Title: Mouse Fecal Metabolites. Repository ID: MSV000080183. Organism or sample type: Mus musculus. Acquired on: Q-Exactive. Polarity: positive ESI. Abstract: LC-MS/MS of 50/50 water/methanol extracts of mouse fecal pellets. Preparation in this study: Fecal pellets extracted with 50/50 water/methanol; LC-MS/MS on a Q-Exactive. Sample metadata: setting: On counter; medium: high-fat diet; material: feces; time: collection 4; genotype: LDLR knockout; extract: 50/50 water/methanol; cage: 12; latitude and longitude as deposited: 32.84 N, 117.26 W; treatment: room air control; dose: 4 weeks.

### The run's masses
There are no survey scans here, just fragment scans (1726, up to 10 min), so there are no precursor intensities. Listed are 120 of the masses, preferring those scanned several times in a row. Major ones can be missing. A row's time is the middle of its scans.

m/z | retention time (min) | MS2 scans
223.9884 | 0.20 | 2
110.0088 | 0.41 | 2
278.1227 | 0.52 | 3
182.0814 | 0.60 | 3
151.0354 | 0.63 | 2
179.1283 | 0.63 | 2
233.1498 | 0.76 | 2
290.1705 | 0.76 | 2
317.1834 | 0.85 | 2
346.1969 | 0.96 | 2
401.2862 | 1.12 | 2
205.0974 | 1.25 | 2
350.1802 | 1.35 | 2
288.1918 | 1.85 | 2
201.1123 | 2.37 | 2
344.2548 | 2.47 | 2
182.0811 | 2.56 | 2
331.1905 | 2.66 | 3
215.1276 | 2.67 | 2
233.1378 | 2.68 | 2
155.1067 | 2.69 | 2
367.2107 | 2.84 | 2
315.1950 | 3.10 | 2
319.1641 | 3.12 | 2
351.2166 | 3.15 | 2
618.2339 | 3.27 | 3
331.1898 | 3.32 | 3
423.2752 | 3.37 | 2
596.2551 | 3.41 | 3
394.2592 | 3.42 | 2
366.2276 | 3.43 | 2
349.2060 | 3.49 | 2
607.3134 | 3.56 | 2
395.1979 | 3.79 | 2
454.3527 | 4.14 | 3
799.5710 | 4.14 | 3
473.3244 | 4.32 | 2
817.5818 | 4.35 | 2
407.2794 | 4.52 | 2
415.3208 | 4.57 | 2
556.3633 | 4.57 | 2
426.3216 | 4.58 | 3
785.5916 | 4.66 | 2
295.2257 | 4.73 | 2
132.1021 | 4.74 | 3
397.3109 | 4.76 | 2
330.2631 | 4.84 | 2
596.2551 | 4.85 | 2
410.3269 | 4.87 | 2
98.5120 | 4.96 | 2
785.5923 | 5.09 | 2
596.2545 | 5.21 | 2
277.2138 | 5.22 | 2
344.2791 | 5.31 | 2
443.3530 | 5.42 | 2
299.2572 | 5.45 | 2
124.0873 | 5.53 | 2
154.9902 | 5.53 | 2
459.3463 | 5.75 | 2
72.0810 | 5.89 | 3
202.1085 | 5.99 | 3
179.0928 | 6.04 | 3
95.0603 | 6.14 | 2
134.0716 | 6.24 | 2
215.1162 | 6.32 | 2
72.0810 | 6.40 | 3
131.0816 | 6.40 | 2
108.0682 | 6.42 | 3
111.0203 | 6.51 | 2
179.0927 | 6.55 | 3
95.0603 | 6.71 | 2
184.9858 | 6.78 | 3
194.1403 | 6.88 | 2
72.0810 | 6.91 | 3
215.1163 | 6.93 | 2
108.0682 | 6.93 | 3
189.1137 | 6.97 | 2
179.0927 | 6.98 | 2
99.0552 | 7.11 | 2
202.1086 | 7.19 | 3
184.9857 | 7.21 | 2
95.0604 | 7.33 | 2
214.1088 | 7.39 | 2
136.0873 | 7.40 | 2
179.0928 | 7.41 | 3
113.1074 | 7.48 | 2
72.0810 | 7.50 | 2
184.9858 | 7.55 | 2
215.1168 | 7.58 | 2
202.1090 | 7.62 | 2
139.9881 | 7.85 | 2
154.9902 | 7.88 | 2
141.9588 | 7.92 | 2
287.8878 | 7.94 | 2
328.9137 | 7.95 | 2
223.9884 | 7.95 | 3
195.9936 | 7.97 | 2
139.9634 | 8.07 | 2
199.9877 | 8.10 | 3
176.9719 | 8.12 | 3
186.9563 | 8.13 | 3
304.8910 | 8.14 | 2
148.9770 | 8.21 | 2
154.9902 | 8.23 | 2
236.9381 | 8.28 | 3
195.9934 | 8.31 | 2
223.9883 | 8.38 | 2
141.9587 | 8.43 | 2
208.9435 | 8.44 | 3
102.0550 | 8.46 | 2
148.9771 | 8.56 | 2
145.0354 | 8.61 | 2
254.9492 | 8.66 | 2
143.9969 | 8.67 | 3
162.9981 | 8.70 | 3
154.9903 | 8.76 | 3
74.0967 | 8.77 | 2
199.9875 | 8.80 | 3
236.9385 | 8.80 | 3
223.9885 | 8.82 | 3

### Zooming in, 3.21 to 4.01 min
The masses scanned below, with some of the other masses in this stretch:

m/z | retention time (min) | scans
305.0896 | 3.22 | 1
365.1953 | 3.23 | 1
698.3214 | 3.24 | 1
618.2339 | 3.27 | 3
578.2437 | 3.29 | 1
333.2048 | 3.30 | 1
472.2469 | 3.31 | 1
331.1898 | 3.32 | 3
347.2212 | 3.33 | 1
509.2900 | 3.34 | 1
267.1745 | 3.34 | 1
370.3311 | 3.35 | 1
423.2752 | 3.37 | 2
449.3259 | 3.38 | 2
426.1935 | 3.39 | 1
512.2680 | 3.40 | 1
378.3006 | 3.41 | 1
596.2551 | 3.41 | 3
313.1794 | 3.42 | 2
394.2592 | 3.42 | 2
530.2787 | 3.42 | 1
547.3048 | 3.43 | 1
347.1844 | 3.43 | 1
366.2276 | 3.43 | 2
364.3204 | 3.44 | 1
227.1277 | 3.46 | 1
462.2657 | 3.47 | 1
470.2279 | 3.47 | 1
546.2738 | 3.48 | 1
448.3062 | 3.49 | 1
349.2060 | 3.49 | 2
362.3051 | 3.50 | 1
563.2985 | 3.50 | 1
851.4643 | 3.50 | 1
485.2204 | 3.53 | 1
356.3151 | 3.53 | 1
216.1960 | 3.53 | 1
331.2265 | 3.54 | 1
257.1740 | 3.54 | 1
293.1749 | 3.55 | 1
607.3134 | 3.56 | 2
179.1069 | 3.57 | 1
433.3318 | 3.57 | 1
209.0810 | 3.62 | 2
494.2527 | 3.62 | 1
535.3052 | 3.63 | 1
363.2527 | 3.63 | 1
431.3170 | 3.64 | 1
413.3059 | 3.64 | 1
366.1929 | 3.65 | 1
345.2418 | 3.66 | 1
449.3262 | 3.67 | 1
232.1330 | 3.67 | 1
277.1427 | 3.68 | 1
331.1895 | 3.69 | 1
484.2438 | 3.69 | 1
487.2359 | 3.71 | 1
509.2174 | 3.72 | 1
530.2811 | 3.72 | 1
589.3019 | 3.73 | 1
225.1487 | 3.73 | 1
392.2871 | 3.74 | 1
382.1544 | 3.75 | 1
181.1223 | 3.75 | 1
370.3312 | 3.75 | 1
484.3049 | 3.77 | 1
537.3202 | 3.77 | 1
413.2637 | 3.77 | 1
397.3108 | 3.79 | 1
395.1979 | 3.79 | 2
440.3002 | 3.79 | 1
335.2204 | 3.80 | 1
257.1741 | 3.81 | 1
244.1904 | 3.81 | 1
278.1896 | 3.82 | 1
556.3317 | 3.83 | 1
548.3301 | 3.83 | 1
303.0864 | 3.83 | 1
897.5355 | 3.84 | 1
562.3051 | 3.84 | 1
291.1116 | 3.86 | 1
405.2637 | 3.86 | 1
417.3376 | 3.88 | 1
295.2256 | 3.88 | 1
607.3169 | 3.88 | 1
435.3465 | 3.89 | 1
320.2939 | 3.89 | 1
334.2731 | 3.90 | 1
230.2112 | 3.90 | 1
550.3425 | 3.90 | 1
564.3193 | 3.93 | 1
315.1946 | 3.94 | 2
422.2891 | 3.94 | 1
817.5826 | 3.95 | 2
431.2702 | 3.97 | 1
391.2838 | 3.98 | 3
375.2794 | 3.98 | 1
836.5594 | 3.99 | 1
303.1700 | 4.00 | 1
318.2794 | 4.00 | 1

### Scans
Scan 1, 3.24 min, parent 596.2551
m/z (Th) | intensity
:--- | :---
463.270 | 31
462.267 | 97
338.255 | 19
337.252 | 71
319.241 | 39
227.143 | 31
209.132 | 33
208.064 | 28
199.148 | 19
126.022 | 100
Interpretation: Tentatively 3-Sulfocholyltaurine, CC(CCC(=O)NCCS(=O)(=O)O)C1CCC2C3C(O)CC4CC(OS(=O)(=O)O)CCC4(C)C3CC(O)C12C or a related isomer (C26H45NO10S2, [M+H]+). Class: Steroids and steroid derivatives.
Chance of each structure for C26H45NO10S2 [M+H]+:
  3-Sulfocholyltaurine, CC(CCC(=O)NCCS(=O)(=O)O)C1CCC2C3C(O)CC4CC(OS(=O)(=O)O)CCC4(C)C3CC(O)C12C, p=40%
  CC(CCC(=O)NCCS(=O)(=O)O)C1CCC2C3C(OS(=O)(=O)O)CC4CC(O)CCC4(C)C3CC(O)C12C, p=13%
  CC(CCC(=O)NCCS(=O)(=O)O)C1CCC2C3C(OS(=O)(=O)O)C(O)C4CC(O)CCC4(C)C3CCC12C, p=6%
  something else, p=41%
Annotated peaks:
  337.252 C24H33O+
  319.241 C24H31+
  227.143 C16H19O+
  209.132 C16H17+
  208.064 C7H14NO4S+
  199.148 C15H19+
  126.022 C2H8NO3S+

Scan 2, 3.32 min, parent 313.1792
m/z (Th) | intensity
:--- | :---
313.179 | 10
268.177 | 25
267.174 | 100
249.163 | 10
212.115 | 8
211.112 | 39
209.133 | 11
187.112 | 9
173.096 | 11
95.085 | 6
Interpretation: Ion formula C20H25O3+; adduct and structure open.
Annotated peaks:
  313.179 C20H25O3+ (precursor)
  267.174 C19H23O+ (CH2O2 lost)
  249.163 C19H21+ (CH2O2 + H2O lost)
  211.112 C15H15O+ (C5H10O2 lost)
  209.133 C16H17+ (C4H8O3 lost)
  187.112 C13H15O+ (C7H10O2 lost)
  173.096 C12H13O+ (C8H12O2 lost)
  95.085 C7H11+

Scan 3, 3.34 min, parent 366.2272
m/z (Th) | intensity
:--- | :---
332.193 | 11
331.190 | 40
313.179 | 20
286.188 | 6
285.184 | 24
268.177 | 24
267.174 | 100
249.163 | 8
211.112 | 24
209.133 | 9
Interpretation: C20H32NO5+; most likely C20H28O5 as [M+NH4]+. No structure assigned. Class: Prenol lipids.
Annotated peaks:
  331.190 C20H27O4+ (H2O + NH3 lost)
  313.179 C20H25O3+ (2 H2O + NH3 lost)
  285.184 C19H25O2+
  267.174 C19H23O+
  249.163 C19H21+

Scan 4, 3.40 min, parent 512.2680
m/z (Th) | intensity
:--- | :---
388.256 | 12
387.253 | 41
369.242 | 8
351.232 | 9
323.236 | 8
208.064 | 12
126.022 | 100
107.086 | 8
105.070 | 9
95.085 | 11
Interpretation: Level 3: related to the [M+H-2H2O]+ ion of taurohyocholic acid, CC(CCC(=O)NCCS(=O)(=O)O)C1CCC2C3C(O)C(O)C4CC(O)CCC4(C)C3CCC12C, with +O2 (+31.9898 Da). Ion formula C26H42NO7S+. Probably two more oxygens; the site is not known. The link is tentative.
Annotated peaks:
  387.253 C24H35O4+ (C2H7NO3S lost)
  369.242 C24H33O3+
  351.232 C24H31O2+
  208.064 C7H14NO4S+
  126.022 C2H8NO3S+
  107.086 C8H11+
  105.070 C8H9+
  95.085 C7H11+

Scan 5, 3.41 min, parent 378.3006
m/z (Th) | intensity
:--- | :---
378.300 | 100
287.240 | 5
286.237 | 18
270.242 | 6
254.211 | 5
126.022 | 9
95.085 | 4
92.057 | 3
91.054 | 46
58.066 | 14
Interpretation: Ion formula C23H40NO3+; adduct and structure open.
Annotated peaks:
  378.300 C23H40NO3+ (precursor)
  286.237 C16H32NO3+ (C7H8 lost)
  270.242 C16H32NO2+ (C7H8O lost)
  254.211 C15H28NO2+ (C8H12O lost)
  95.085 C7H11+
  91.054 C7H7+
  58.066 C3H8N+

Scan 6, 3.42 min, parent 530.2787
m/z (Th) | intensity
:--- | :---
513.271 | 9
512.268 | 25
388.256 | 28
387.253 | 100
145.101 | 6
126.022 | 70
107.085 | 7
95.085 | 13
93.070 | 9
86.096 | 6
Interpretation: Level 3: related to the [M+H]+ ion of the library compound, CC(CCC(=O)NCCS(=O)(=O)O)C1CCC2C3C=CC4CC(=O)CCC4(C)C3CC(O)C12C, with +H2O2 (+34.0055 Da). Likely C26H43NO8S, observed as [M+H]+. The scaffold is a hypothesis.
Annotated peaks:
  512.268 C26H42NO7S+ (H2O lost)
  387.253 C24H35O4+
  145.101 C11H13+
  126.022 C2H8NO3S+
  107.085 C8H11+
  95.085 C7H11+
  93.070 C7H9+
  86.096 C5H12N+

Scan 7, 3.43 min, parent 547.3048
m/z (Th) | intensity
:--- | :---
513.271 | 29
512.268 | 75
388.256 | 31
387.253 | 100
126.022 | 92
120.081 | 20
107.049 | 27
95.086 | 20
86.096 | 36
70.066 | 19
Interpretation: Comes out with scan 6, and the two masses fit one molecule, C26H43NO8S, as [M+H]+ there and [M+NH4]+ here. So this ion is probably C26H47N2O8S+.
Annotated peaks:
  512.268 C26H42NO7S+ (H2O + NH3 lost)
  387.253 C24H35O4+
  126.022 C2H8NO3S+
  120.081 C8H10N+
  107.049 C7H7O+
  95.086 C7H11+
  86.096 C5H12N+
  70.066 C4H8N+

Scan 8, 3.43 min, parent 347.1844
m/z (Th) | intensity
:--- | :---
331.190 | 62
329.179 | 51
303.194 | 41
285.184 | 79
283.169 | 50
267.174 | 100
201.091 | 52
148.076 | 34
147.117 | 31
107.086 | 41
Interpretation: Ion formula C20H27O5+; adduct and structure open.
Annotated peaks:
  303.194 C19H27O3+ (CO2 lost)
  285.184 C19H25O2+ (CH2O3 lost)
  283.169 C19H23O2+ (CH2O2 + H2O lost)
  267.174 C19H23O+ (CH4O4 lost)
  201.091 C13H13O2+ (C7H14O3 lost)
  147.117 C11H15+
  107.086 C8H11+

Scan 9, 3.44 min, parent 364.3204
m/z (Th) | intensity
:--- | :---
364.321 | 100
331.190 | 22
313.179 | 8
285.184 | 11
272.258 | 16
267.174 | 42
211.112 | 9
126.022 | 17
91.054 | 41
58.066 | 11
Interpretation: Ion formula C23H42NO2+; adduct and structure open.

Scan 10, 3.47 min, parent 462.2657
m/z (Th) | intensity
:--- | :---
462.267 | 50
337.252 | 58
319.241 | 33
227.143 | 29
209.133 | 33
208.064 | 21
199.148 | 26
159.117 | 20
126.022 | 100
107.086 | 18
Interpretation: Tentative composition C26H40NO4S+.
Annotated peaks:
  462.267 C26H40NO4S+ (precursor)
  337.252 C24H33O+ (C2H7NO3S lost)
  319.241 C24H31+
  227.143 C16H19O+
  209.133 C16H17+
  208.064 C7H14NO4S+
  199.148 C15H19+
  159.117 C12H15+
  126.022 C2H8NO3S+
  107.086 C8H11+

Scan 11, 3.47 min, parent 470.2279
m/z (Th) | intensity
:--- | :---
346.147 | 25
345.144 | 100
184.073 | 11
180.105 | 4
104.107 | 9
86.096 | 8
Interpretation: Low-mass fragments fit 104.107 C5H14NO+, 86.096 C5H12N+. No confident formula. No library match.

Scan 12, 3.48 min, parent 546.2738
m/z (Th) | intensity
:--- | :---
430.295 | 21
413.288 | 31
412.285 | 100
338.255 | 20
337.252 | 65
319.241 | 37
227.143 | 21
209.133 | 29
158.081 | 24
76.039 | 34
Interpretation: Tentatively CC(CCC(=O)NCC(=O)O)C1CCC2C3C(O)CC4CC(OS(=O)(=O)O)CCC4(C)C3CC(O)C12C or a related isomer (C26H43NO9S, [M+H]+). Class: Steroids and steroid derivatives.
Chance of each structure for C26H43NO9S [M+H]+:
  CC(CCC(=O)NCC(=O)O)C1CCC2C3C(O)CC4CC(OS(=O)(=O)O)CCC4(C)C3CC(O)C12C, p=20%
  CC(CCC(=O)NCC(=O)O)C1CCC2C3C(OS(=O)(=O)O)CC4CC(O)CCC4(C)C3CC(O)C12C, p=6%
  something else, p=74%
Annotated peaks:
  412.285 C23H40O6+•
  337.252 C24H33O+
  319.241 C24H31+
  227.143 C16H19O+
  209.133 C16H17+
  158.081 C7H12NO3+
  76.039 C2H6NO2+

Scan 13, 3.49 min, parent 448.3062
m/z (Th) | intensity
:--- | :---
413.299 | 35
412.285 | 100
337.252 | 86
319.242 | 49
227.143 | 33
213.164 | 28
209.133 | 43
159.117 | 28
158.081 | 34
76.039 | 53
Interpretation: Ion formula C26H42NO5+; adduct and structure open. Class: Steroids and steroid derivatives.
Annotated peaks:
  412.285 C26H38NO3+ (2 H2O lost)
  337.252 C24H33O+
  319.242 C24H31+
  227.143 C16H19O+
  213.164 C16H21+
  209.133 C16H17+
  159.117 C12H15+
  158.081 C7H12NO3+
  76.039 C2H6NO2+

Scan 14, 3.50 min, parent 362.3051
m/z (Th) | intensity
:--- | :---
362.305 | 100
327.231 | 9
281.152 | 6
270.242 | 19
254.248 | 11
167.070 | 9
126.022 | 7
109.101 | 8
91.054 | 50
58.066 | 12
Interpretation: Tentatively C[N+](C)(CCCCCCCCCCCCCC(=O)O)Cc1ccccc1 or a related isomer (C23H40NO2, [M]+). Class: Benzene and substituted derivatives.
Chance of each structure for C23H40NO2 [M]+:
  C[N+](C)(CCCCCCCCCCCCCC(=O)O)Cc1ccccc1, p=23%
  something else, p=77%
Annotated peaks:
  362.305 C23H40NO2+ (precursor)
  270.242 C16H32NO2+ (C7H8 lost)
  254.248 C16H32NO+ (C7H8O lost)
  109.101 C8H13+
  91.054 C7H7+
  58.066 C3H8N+

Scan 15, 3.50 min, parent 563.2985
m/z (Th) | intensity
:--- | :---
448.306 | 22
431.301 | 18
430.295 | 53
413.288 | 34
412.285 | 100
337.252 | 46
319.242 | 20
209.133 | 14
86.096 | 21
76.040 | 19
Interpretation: Appears at about the same time as scan 12, and together they fit one molecule, C26H43NO9S, as [M+H]+ there and [M+NH4]+ here. Tentatively CC(CCC(=O)NCC(=O)O)C1CCC2C3C(O)CC4CC(OS(=O)(=O)O)CCC4(C)C3CC(O)C12C or a related isomer (C26H43NO9S, [M+NH4]+). Class: Steroids and steroid derivatives.
Chance of each structure for C26H43NO9S [M+NH4]+:
  CC(CCC(=O)NCC(=O)O)C1CCC2C3C(O)CC4CC(OS(=O)(=O)O)CCC4(C)C3CC(O)C12C, p=27%
  CC(CCC(=O)NCC(=O)O)C1CCC2C3C(OS(=O)(=O)O)CC4CC(O)CCC4(C)C3CC(O)C12C, p=8%
  something else, p=65%
Annotated peaks:
  412.285 C23H40O6+•
  86.096 C5H12N+
  76.040 C2H6NO2+

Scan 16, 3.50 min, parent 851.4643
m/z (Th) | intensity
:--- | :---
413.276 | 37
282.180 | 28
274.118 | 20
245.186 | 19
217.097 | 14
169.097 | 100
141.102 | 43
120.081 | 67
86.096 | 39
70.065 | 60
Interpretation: Ion formula C43H63N8O10+; adduct and structure open.
Annotated peaks:
  282.180 C14H24N3O3+
  274.118 C14H16N3O3+
  245.186 C12H25N2O3+
  217.097 C12H13N2O2+
  169.097 C8H13N2O2+
  141.102 C7H13N2O+
  120.081 C8H10N+
  86.096 C5H12N+
  70.065 C4H8N+

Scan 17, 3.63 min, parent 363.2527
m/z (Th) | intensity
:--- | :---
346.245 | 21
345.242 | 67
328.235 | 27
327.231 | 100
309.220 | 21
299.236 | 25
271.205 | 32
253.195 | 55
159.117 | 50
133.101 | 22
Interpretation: C22H35O4+; most likely C22H34O4 as [M+H]+. No structure assigned. Class: Steroids and steroid derivatives.
Chance of each structure:
  Dinorhyocholic acid, CC(C(=O)O)C1CCC2C3C(O)C(O)C4CC(O)CCC4(C)C3CCC12C as [M+H-H2O]+, p=12%
  CC1C(=O)OC2CC3C4CCC5CC(O)C(O)CC5(C)C4CCC3(C)C21 as [M+H]+, p=9%
  CC(C(=O)O)C1CCC2C3CCC4CC(O)CCC4(C)C3C(=O)CC12C as [M+H]+, p=8%
  Dinoravicholic acid, CC(C(=O)O)C1C(O)CC2C3C(O)CC4CC(O)CCC4(C)C3CCC21C as [M+H-H2O]+, p=7%
  something else, p=64%
Annotated peaks:
  345.242 C22H33O3+ (H2O lost)
  327.231 C22H31O2+ (2 H2O lost)
  309.220 C22H29O+ (3 H2O lost)
  299.236 C21H31O+ (CH2O2 + H2O lost)
  271.205 C19H27O+ (C3H8O3 lost)
  253.195 C19H25+
  159.117 C12H15+
  133.101 C10H13+

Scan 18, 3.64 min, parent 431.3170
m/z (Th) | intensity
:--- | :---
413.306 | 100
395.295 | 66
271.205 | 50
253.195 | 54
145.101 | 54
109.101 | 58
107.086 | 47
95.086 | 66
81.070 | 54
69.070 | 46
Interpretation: Ion formula C27H43O4+; adduct and structure open. Class: Steroids and steroid derivatives.
Annotated peaks:
  413.306 C27H41O3+ (H2O lost)
  395.295 C27H39O2+ (2 H2O lost)
  271.205 C19H27O+ (C8H16O3 lost)
  253.195 C19H25+ (C8H18O4 lost)
  145.101 C11H13+
  109.101 C8H13+
  107.086 C8H11+
  95.086 C7H11+
  81.070 C6H9+
  69.070 C5H9+

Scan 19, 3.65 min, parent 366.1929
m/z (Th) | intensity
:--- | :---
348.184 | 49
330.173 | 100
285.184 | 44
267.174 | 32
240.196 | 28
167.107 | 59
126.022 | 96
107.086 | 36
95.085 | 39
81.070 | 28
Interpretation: C16H32NO6S+; most likely C16H31NO6S as [M+H]+. No structure assigned.
Chance of each structure for C16H31NO6S [M+H]+:
  O=C(O)CCCCCCCCCCCCC(=O)NCCS(=O)(=O)O (in silico), p=18%
  something else, p=82%
Annotated peaks:
  348.184 C16H30NO5S+ (H2O lost)
  330.173 C16H28NO4S+ (2 H2O lost)
  240.196 C14H26NO2+ (C2H6O4S lost)
  167.107 C10H15O2+
  126.022 C2H8NO3S+
  107.086 C8H11+
  95.085 C7H11+
  81.070 C6H9+

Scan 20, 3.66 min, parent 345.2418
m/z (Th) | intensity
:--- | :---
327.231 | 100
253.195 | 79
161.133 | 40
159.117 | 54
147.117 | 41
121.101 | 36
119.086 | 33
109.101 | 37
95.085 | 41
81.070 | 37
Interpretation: Comes out with scan 17, and the two masses fit one molecule, C22H34O4, as [M+H]+ there and [M+H-H2O]+ here. The ion is then C22H33O3+.
Annotated peaks:
  327.231 C22H31O2+ (H2O lost)
  253.195 C19H25+ (C3H8O3 lost)
  161.133 C12H17+ (C10H16O3 lost)
  159.117 C12H15+ (C10H18O3 lost)
  147.117 C11H15+ (C11H18O3 lost)
  119.086 C9H11+
  109.101 C8H13+
  95.085 C7H11+
  81.070 C6H9+

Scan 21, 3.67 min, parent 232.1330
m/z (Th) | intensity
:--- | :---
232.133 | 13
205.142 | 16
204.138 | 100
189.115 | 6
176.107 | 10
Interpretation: Ion formula C14H18NO2+; adduct and structure open.
Annotated peaks:
  232.133 C14H18NO2+ (precursor)
  204.138 C13H18NO+ (CO lost)
  176.107 C11H14NO+ (C3H4O lost)

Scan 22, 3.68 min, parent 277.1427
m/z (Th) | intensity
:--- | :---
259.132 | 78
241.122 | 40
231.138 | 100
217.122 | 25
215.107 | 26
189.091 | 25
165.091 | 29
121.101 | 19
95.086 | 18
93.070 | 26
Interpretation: C16H21O4+; most likely C16H20O4 as [M+H]+. No structure assigned.
Chance of each structure:
  CC1=C(C)C(=O)C(CCC2(C)CCC(=O)O2)=C(C)C1=O as [M+H]+, p=21%
  CC(=CCC1=C(C)C(=O)C(C)=C(C)C1=O)CCC(=O)O as [M+H]+, p=16%
  Tocopheronic acid, CC1=C(C)C(=O)C(CCC(C)(O)CCC(=O)O)=C(C)C1=O as [M+H-H2O]+, p=7%
  something else, p=56%
Annotated peaks:
  259.132 C16H19O3+ (H2O lost)
  241.122 C16H17O2+ (2 H2O lost)
  231.138 C15H19O2+ (CH2O2 lost)
  217.122 C14H17O2+ (C2H4O2 lost)
  215.107 C14H15O2+ (C2H6O2 lost)
  189.091 C12H13O2+ (C4H8O2 lost)
  165.091 C10H13O2+ (C6H8O2 lost)
  95.086 C7H11+ (C9H10O4 lost)
  93.070 C7H9+ (C9H12O4 lost)

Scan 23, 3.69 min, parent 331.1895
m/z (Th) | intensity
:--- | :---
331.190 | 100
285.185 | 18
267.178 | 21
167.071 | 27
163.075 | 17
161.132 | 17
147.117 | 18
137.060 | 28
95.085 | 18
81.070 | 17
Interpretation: Ion formula C20H27O4+; adduct and structure open.
Annotated peaks:
  331.190 C20H27O4+ (precursor)
  285.185 C19H25O2+ (CH2O2 lost)
  167.071 C9H11O3+ (C11H16O lost)
  163.075 C10H11O2+ (C10H16O2 lost)
  161.132 C12H17+ (C8H10O4 lost)
  147.117 C11H15+ (C9H12O4 lost)
  137.060 C8H9O2+ (C12H18O2 lost)
  95.085 C7H11+
  81.070 C6H9+

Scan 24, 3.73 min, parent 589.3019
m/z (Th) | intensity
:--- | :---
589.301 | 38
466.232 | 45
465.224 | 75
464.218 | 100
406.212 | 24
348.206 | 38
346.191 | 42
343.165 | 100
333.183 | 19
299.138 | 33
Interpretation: C33H41N4O6+; most likely C33H40N4O6 as [M+H]+. No structure assigned. Class: Tetrapyrroles and derivatives.
Chance of each structure for C33H40N4O6 [M+H]+:
  C=CC1=C(C)C(CC2=NC(=Cc3[nH]c(CC4NC(=O)C(C)=C4CC)c(C)c3CCC(=O)O)C(CCC(=O)O)=C2C)NC1=O, p=50%
  something else, p=50%
Annotated peaks:
  589.301 C33H41N4O6+ (precursor)
  466.232 C26H32N3O5+ (C7H9NO lost)
  465.224 C26H31N3O5+•
  464.218 C26H30N3O5+ (C7H11NO lost)
  406.212 C24H28N3O3+ (C9H13NO3 lost)
  348.206 C22H26N3O+
  346.191 C22H24N3O+
  343.165 C19H23N2O4+
  333.183 C18H25N2O4+
  299.138 C17H19N2O3+

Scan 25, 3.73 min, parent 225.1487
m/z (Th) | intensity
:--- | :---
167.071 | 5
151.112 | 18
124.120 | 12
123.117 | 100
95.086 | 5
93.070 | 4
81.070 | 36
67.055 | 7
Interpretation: Ion formula C13H21O3+; adduct and structure open.
Annotated peaks:
  167.071 C9H11O3+ (C4H10 lost)
  151.112 C10H15O+ (C3H6O2 lost)
  123.117 C9H15+ (C4H6O3 lost)
  95.086 C7H11+ (C6H10O3 lost)
  93.070 C7H9+ (C6H12O3 lost)
  81.070 C6H9+ (C7H12O3 lost)
  67.055 C5H7+ (C8H14O3 lost)

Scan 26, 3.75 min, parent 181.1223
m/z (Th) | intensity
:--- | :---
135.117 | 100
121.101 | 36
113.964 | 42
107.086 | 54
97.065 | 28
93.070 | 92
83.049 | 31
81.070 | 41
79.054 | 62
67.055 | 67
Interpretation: Ion formula C11H17O2+; adduct and structure open.
Chance of each structure for C11H16O2 [M+H]+:
  Dihydroactinidiolide, CC1(C)CCCC2(C)OC(=O)C=C12, p=11%
  something else, p=89%
Annotated peaks:
  135.117 C10H15+ (CH2O2 lost)
  107.086 C8H11+ (C3H6O2 lost)
  97.065 C6H9O+ (C5H8O lost)
  93.070 C7H9+ (C4H8O2 lost)
  83.049 C5H7O+ (C6H10O lost)
  81.070 C6H9+ (C5H8O2 lost)
  79.054 C6H7+ (C5H10O2 lost)
  67.055 C5H7+ (C6H10O2 lost)

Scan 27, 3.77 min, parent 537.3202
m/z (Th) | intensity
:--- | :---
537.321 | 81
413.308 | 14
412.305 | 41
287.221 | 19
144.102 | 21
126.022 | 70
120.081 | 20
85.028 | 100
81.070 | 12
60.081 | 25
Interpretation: C25H49N2O8S+; most likely C25H48N2O8S as [M+H]+. No structure assigned. Class: Fatty Acyls.
Chance of each structure for C25H48N2O8S [M+H]+:
  C[N+](C)(C)CC(CC(=O)[O-])OC(=O)CCCCCCCCCCCCCCC(=O)NCCS(=O)(=O)O (in silico), p=21%
  something else, p=79%
Annotated peaks:
  537.321 C25H49N2O8S+ (precursor)
  412.305 C23H42NO5+ (C2H7NO3S lost)
  287.221 C16H31O4+
  144.102 C7H14NO2+
  126.022 C2H8NO3S+
  120.081 C8H10N+
  85.028 C4H5O2+
  81.070 C6H9+
  60.081 C3H10N+

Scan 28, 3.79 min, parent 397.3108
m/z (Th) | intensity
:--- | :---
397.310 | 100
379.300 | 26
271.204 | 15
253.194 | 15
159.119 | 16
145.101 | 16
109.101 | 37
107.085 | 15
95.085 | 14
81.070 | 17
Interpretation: Ion formula C27H41O2+; adduct and structure open.
Annotated peaks:
  397.310 C27H41O2+ (precursor)
  379.300 C27H39O+ (H2O lost)
  271.204 C19H27O+ (C8H14O lost)
  253.194 C19H25+ (C8H16O2 lost)
  145.101 C11H13+
  109.101 C8H13+
  107.085 C8H11+
  95.085 C7H11+
  81.070 C6H9+

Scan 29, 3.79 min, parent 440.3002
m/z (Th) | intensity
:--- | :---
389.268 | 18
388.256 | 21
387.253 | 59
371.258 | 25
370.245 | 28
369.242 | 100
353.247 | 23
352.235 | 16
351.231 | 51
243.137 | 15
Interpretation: C24H42NO6+; most likely C24H38O6 as [M+NH4]+. No structure assigned. Class: Steroids and steroid derivatives.
Chance of each structure for C24H38O6 [M+NH4]+:
  CC(CCC(=O)O)C1CCC2C3C(=O)C(O)C4CC(O)CCC4(C)C3CC(O)C12C, p=8%
  CC(CCC(=O)O)C1CCC2C3C(O)CC4CC(O)CCC4(C)C3C(O)C(=O)C12C, p=5%
  something else, p=87%
Annotated peaks:
  387.253 C24H35O4+ (2 H2O + NH3 lost)
  369.242 C24H33O3+
  351.231 C24H31O2+

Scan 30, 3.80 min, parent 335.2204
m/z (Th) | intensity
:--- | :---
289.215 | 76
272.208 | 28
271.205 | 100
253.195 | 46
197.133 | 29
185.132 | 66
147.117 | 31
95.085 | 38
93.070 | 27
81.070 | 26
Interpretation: C20H31O4+; most likely C20H30O4 as [M+H]+. No structure assigned.
Chance of each structure for C20H30O4 [M+H]+:
  Agathic acid, C=C1CCC2C(C)(C(=O)O)CCCC2(C)C1CCC(C)=CC(=O)O, p=17%
  C=CC1(C)CC(O)C2(CCC3C(C)(C(=O)O)CCCC3(C)C2=O)C1, p=11%
  CC1(C(=O)O)CCCC2(C)C3CCC4CC3(CCC12)CC4C(=O)O, p=7%
  something else, p=65%
Annotated peaks:
  289.215 C19H29O2+ (CH2O2 lost)
  271.205 C19H27O+ (CH2O2 + H2O lost)
  253.195 C19H25+
  185.132 C14H17+ (C6H14O4 lost)
  147.117 C11H15+ (C9H16O4 lost)
  95.085 C7H11+
  93.070 C7H9+
  81.070 C6H9+

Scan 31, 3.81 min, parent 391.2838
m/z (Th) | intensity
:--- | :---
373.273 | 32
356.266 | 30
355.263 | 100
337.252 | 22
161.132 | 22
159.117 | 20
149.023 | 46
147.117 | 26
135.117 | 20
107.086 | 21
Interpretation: Ion formula C24H39O4+; adduct and structure open. Class: Steroids and steroid derivatives.
Annotated peaks:
  373.273 C24H37O3+ (H2O lost)
  355.263 C24H35O2+ (2 H2O lost)
  337.252 C24H33O+ (3 H2O lost)
  161.132 C12H17+
  159.117 C12H15+
  149.023 C8H5O3+
  147.117 C11H15+
  135.117 C10H15+
  107.086 C8H11+

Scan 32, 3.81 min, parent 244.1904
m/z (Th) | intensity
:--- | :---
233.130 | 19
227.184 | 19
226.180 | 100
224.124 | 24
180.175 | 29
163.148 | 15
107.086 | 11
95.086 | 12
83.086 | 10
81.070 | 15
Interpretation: C13H26NO3+; most likely C13H25NO3 as [M+H]+. No structure assigned.
Chance of each structure for C13H25NO3 [M+H]+:
  12-formamidododecanoic acid, O=CNCCCCCCCCCCCC(=O)O, p=11%
  something else, p=89%
Annotated peaks:
  226.180 C13H24NO2+ (H2O lost)
  180.175 C12H22N+ (CH2O2 + H2O lost)
  163.148 C12H19+
  107.086 C8H11+
  95.086 C7H11+ (C6H15NO3 lost)
  83.086 C6H11+ (C7H15NO3 lost)
  81.070 C6H9+ (C7H17NO3 lost)

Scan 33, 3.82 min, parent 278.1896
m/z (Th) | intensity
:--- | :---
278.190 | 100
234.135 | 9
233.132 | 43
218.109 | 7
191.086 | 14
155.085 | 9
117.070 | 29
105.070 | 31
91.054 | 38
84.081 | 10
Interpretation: Level 2: Amitriptyline | C20H23N | [M+H]+ | CN(C)CCC=C1c2ccccc2CCc2ccccc21.
Annotated peaks:
  278.190 C20H24N+ (precursor)
  233.132 C18H17+ (C2H7N lost)
  218.109 C17H14+•
  191.086 C15H11+ (C5H13N lost)
  155.085 C12H11+ (C8H13N lost)
  117.070 C9H9+ (C11H15N lost)
  105.070 C8H9+ (C12H15N lost)
  91.054 C7H7+ benzyl/tropylium
  84.081 C5H10N+ (C15H14 lost)

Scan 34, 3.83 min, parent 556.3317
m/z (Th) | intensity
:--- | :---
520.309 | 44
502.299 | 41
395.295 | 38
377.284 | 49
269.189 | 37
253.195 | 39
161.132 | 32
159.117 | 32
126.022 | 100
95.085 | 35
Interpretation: C29H50NO7S+; most likely C29H49NO7S as [M+H]+. No structure assigned.
Annotated peaks:
  520.309 C29H46NO5S+ (2 H2O lost)
  502.299 C29H44NO4S+ (3 H2O lost)
  395.295 C27H39O2+
  377.284 C27H37O+
  269.189 C19H25O+
  253.195 C19H25+
  161.132 C12H17+
  159.117 C12H15+
  126.022 C2H8NO3S+
  95.085 C7H11+

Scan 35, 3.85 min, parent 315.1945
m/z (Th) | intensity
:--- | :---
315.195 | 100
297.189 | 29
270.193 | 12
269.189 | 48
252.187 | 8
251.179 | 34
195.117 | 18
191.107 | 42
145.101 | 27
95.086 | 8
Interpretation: Ion formula C20H27O3+; adduct and structure open. Class: Prenol lipids.
Annotated peaks:
  315.195 C20H27O3+ (precursor)
  269.189 C19H25O+ (CH2O2 lost)
  252.187 C19H24+•
  251.179 C19H23+ (CH2O2 + H2O lost)
  195.117 C15H15+ (C5H12O3 lost)
  191.107 C12H15O2+ (C8H12O lost)
  145.101 C11H13+ (C9H14O3 lost)
  95.086 C7H11+

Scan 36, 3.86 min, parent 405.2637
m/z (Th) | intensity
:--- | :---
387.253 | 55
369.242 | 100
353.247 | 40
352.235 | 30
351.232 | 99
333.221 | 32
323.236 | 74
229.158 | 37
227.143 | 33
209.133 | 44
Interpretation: Appears at about the same time as scan 29, and together they fit one molecule, C24H38O6, as [M+NH4]+ there and [M+H-H2O]+ here. The ion is then C24H37O5+.
Chance of each structure for C24H36O5 [M+H]+:
  7beta-hydroxy-3,12-dioxo-5beta-cholan-24-oate, CC(CCC(=O)O)C1CCC2C3C(O)CC4CC(=O)CCC4(C)C3CC(=O)C12C, p=10%
  something else, p=90%
Annotated peaks:
  387.253 C24H35O4+ (H2O lost)
  369.242 C24H33O3+ (2 H2O lost)
  351.232 C24H31O2+ (3 H2O lost)
  333.221 C24H29O+
  323.236 C23H31O+
  229.158 C16H21O+ (C8H16O4 lost)
  227.143 C16H19O+ (C8H18O4 lost)
  209.133 C16H17+

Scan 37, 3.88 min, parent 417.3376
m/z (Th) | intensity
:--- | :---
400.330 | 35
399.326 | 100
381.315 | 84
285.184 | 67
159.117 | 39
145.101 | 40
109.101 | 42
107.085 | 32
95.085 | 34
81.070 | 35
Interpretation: Ion formula C27H45O3+; adduct and structure open. Class: Steroids and steroid derivatives.
Annotated peaks:
  399.326 C27H43O2+ (H2O lost)
  381.315 C27H41O+ (2 H2O lost)
  159.117 C12H15+
  145.101 C11H13+
  109.101 C8H13+
  107.085 C8H11+
  95.085 C7H11+
  81.070 C6H9+

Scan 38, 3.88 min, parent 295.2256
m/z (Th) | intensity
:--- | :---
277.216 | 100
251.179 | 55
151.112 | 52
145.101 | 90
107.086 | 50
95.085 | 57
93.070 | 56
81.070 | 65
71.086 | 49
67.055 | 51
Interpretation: Ion formula C18H31O3+; adduct and structure open.
Annotated peaks:
  277.216 C18H29O2+ (H2O lost)
  151.112 C10H15O+ (C8H16O2 lost)
  145.101 C11H13+
  107.086 C8H11+ (C10H20O3 lost)
  95.085 C7H11+
  93.070 C7H9+
  81.070 C6H9+
  71.086 C5H11+
  67.055 C5H7+

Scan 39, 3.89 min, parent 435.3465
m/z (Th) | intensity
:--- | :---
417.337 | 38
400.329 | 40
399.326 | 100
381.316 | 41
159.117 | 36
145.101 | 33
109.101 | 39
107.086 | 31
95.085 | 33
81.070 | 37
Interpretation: Likely Latimerol, CC(CCCC(CO)CO)C1CCC2C3C(O)CC4CC(O)CCC4(C)C3CC(O)C12C or a close isomer (C27H48O5, [M+H-H2O]+). Class: Steroids and steroid derivatives.
Annotated peaks:
  417.337 C27H45O3+ (H2O lost)
  399.326 C27H43O2+ (2 H2O lost)
  381.316 C27H41O+ (3 H2O lost)
  159.117 C12H15+
  145.101 C11H13+
  109.101 C8H13+
  107.086 C8H11+
  95.085 C7H11+
  81.070 C6H9+

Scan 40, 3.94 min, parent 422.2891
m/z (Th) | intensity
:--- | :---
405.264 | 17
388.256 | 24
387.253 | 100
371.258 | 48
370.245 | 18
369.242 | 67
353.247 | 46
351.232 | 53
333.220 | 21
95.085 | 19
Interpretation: Tentatively 3a-7,12-diketo-cholanic-acid, CC(CCC(=O)O)C1CCC2C3C(=O)CC4CC(O)CCC4(C)C3CC(=O)C12C or a related isomer (C24H36O5, [M+NH4]+). Class: Steroids and steroid derivatives.
Chance of each structure for C24H36O5 [M+NH4]+:
  3a-7,12-diketo-cholanic-acid, CC(CCC(=O)O)C1CCC2C3C(=O)CC4CC(O)CCC4(C)C3CC(=O)C12C, p=34%
  3alpha-Hydroxy-1,7-dioxo-5beta-cholan-24-oic Acid, CC(CCC(=O)O)C1CCC2C3C(=O)CC4CC(O)CC(=O)C4(C)C3CCC12C, p=5%
  CC(CCC(=O)O)C1CCC2C3CC(=O)C4CC(=O)CCC4(C)C3CC(O)C12C, p=3%
  something else, p=58%
Annotated peaks:
  405.264 C24H37O5+ (NH3 lost)
  387.253 C24H35O4+ (H2O + NH3 lost)
  369.242 C24H33O3+ (2 H2O + NH3 lost)
  351.232 C24H31O2+
  333.220 C24H29O+
  95.085 C7H11+

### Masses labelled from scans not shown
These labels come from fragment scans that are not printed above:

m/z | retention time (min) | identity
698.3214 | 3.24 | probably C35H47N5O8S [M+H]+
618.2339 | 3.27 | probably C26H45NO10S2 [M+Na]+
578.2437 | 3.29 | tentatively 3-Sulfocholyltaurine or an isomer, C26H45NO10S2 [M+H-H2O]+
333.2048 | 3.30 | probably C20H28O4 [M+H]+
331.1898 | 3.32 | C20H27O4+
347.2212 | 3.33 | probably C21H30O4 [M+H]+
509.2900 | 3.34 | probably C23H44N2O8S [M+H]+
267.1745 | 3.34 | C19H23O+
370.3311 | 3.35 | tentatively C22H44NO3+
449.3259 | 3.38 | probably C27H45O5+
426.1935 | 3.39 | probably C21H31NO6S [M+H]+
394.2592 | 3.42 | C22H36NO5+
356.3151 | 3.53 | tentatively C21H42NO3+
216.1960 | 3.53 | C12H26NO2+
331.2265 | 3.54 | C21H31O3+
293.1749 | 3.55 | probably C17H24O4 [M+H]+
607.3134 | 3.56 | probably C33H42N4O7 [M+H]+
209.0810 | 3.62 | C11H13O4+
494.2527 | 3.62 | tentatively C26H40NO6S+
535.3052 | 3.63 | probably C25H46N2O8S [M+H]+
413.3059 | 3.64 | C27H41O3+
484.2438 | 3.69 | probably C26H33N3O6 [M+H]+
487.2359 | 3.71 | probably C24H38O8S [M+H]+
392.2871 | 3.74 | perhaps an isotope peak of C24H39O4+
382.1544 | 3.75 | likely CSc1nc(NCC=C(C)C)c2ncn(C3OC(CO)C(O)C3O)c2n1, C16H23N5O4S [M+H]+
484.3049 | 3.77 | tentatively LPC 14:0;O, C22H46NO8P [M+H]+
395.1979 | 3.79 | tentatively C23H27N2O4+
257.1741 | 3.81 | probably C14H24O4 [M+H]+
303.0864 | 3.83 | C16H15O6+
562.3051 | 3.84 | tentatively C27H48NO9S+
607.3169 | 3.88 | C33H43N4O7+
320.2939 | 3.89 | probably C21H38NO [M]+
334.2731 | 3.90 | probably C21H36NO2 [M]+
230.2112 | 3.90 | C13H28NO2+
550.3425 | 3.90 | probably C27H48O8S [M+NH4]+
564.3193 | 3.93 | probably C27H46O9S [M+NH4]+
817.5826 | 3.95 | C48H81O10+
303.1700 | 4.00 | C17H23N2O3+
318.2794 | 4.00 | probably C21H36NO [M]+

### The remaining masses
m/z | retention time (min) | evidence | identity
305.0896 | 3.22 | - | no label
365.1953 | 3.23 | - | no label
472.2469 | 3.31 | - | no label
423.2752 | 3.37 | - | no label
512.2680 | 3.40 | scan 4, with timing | probably [M+H-H2O]+ of the molecule that gives 530.2787 (C26H43NO8S)
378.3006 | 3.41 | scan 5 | C23H40NO3+
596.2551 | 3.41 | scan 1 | tentatively 3-Sulfocholyltaurine or an isomer, C26H45NO10S2 [M+H]+
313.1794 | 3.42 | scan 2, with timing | probably [M+H-2H2O]+ of the molecule that gives 366.2276 (C20H28O5)
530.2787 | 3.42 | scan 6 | probably C26H43NO8S [M+H]+
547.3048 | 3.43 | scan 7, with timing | probably [M+NH4]+ of the molecule that gives 530.2787 (C26H43NO8S)
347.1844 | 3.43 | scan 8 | C20H27O5+
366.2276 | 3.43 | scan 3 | probably C20H28O5 [M+NH4]+
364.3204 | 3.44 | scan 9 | probably C23H42NO2+
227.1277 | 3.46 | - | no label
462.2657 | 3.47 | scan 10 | tentatively C26H40NO4S+
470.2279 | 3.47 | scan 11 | no label
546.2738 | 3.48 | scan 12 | tentatively CC(CCC(=O)NCC(=O)O)C1CCC2C3C(O)CC4CC(OS(=O)(=O)O)CCC4(C)C3CC(O)C12C or an isomer, C26H43NO9S [M+H]+
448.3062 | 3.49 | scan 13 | C26H42NO5+
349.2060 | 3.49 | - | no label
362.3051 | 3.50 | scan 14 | tentatively C[N+](C)(CCCCCCCCCCCCCC(=O)O)Cc1ccccc1 or an isomer, C23H40NO2 [M]+
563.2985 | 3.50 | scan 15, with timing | probably [M+NH4]+ of the molecule that gives 546.2738 (C26H43NO9S)
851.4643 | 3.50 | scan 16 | C43H63N8O10+
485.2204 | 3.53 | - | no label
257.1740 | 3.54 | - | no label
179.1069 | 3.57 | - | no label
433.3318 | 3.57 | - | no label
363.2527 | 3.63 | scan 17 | probably C22H34O4 [M+H]+
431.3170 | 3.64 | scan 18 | C27H43O4+
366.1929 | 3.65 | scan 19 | probably C16H31NO6S [M+H]+
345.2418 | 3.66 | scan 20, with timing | probably [M+H-H2O]+ of the molecule that gives 363.2527 (C22H34O4)
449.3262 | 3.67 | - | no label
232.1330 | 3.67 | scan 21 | C14H18NO2+
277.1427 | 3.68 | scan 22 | probably C16H20O4 [M+H]+
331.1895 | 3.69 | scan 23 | C20H27O4+
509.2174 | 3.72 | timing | probably [M+Na]+ of the molecule that gives 487.2359 (C24H38O8S)
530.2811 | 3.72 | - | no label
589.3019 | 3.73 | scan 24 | probably C33H40N4O6 [M+H]+
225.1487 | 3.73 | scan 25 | C13H21O3+
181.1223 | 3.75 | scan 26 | C11H17O2+
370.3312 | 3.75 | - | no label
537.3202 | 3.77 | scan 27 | probably C25H48N2O8S [M+H]+
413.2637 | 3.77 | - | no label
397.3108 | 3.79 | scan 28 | C27H41O2+
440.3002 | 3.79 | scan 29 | probably C24H38O6 [M+NH4]+
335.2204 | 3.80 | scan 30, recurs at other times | probably C20H30O4 [M+H]+ (perhaps background, or a peak's tail)
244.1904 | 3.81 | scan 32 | probably C13H25NO3 [M+H]+
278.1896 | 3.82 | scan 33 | putatively Amitriptyline, C20H23N [M+H]+
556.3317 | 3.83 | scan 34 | probably C29H49NO7S [M+H]+
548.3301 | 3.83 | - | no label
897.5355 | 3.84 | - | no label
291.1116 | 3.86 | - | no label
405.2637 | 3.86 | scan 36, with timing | probably [M+H]+ of the molecule that gives 422.2891 (tentatively 3a-7,12-diketo-cholanic-acid or an isomer)
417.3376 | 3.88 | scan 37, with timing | probably [M+H-2H2O]+ of the molecule that gives 435.3465 (likely Latimerol or an isomer)
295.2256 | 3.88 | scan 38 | C18H31O3+
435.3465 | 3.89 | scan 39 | likely Latimerol or an isomer, C27H48O5 [M+H-H2O]+
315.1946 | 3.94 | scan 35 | C20H27O3+
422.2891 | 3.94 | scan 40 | tentatively 3a-7,12-diketo-cholanic-acid or an isomer, C24H36O5 [M+NH4]+
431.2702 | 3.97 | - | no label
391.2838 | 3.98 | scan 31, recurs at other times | C24H39O4+ (perhaps background, or a peak's tail)
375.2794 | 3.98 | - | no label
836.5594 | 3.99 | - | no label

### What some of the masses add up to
- At 3.42 min, 3 masses probably come from one molecule, C26H43NO8S: 530.2787 [M+H]+, 547.3048 [M+NH4]+ and 512.2680 [M+H-H2O]+.
- At 3.43 min, 2 masses probably come from one molecule, C20H28O5: 366.2276 [M+NH4]+ and 313.1794 [M+H-2H2O]+.
- At 3.48 min, 2 masses probably come from one molecule, tentatively CC(CCC(=O)NCC(=O)O)C1CCC2C3C(O)CC4CC(OS(=O)(=O)O)CCC4(C)C3CC(O)C12C or an isomer (C26H43NO9S): 546.2738 [M+H]+ and 563.2985 [M+NH4]+.
- At 3.63 min, 2 masses probably come from one molecule, C22H34O4: 363.2527 [M+H]+ and 345.2418 [M+H-H2O]+.
- At 3.71 min, 2 masses probably come from one molecule, C24H38O8S: 487.2359 [M+H]+ and 509.2174 [M+Na]+.
- At 3.89 min, 2 masses probably come from one molecule, likely Latimerol or an isomer (C27H48O5): 435.3465 [M+H-H2O]+ and 417.3376 [M+H-2H2O]+.
- At 3.94 min, 2 masses probably come from one molecule, tentatively 3a-7,12-diketo-cholanic-acid or an isomer (C24H36O5): 422.2891 [M+NH4]+ and 405.2637 [M+H]+.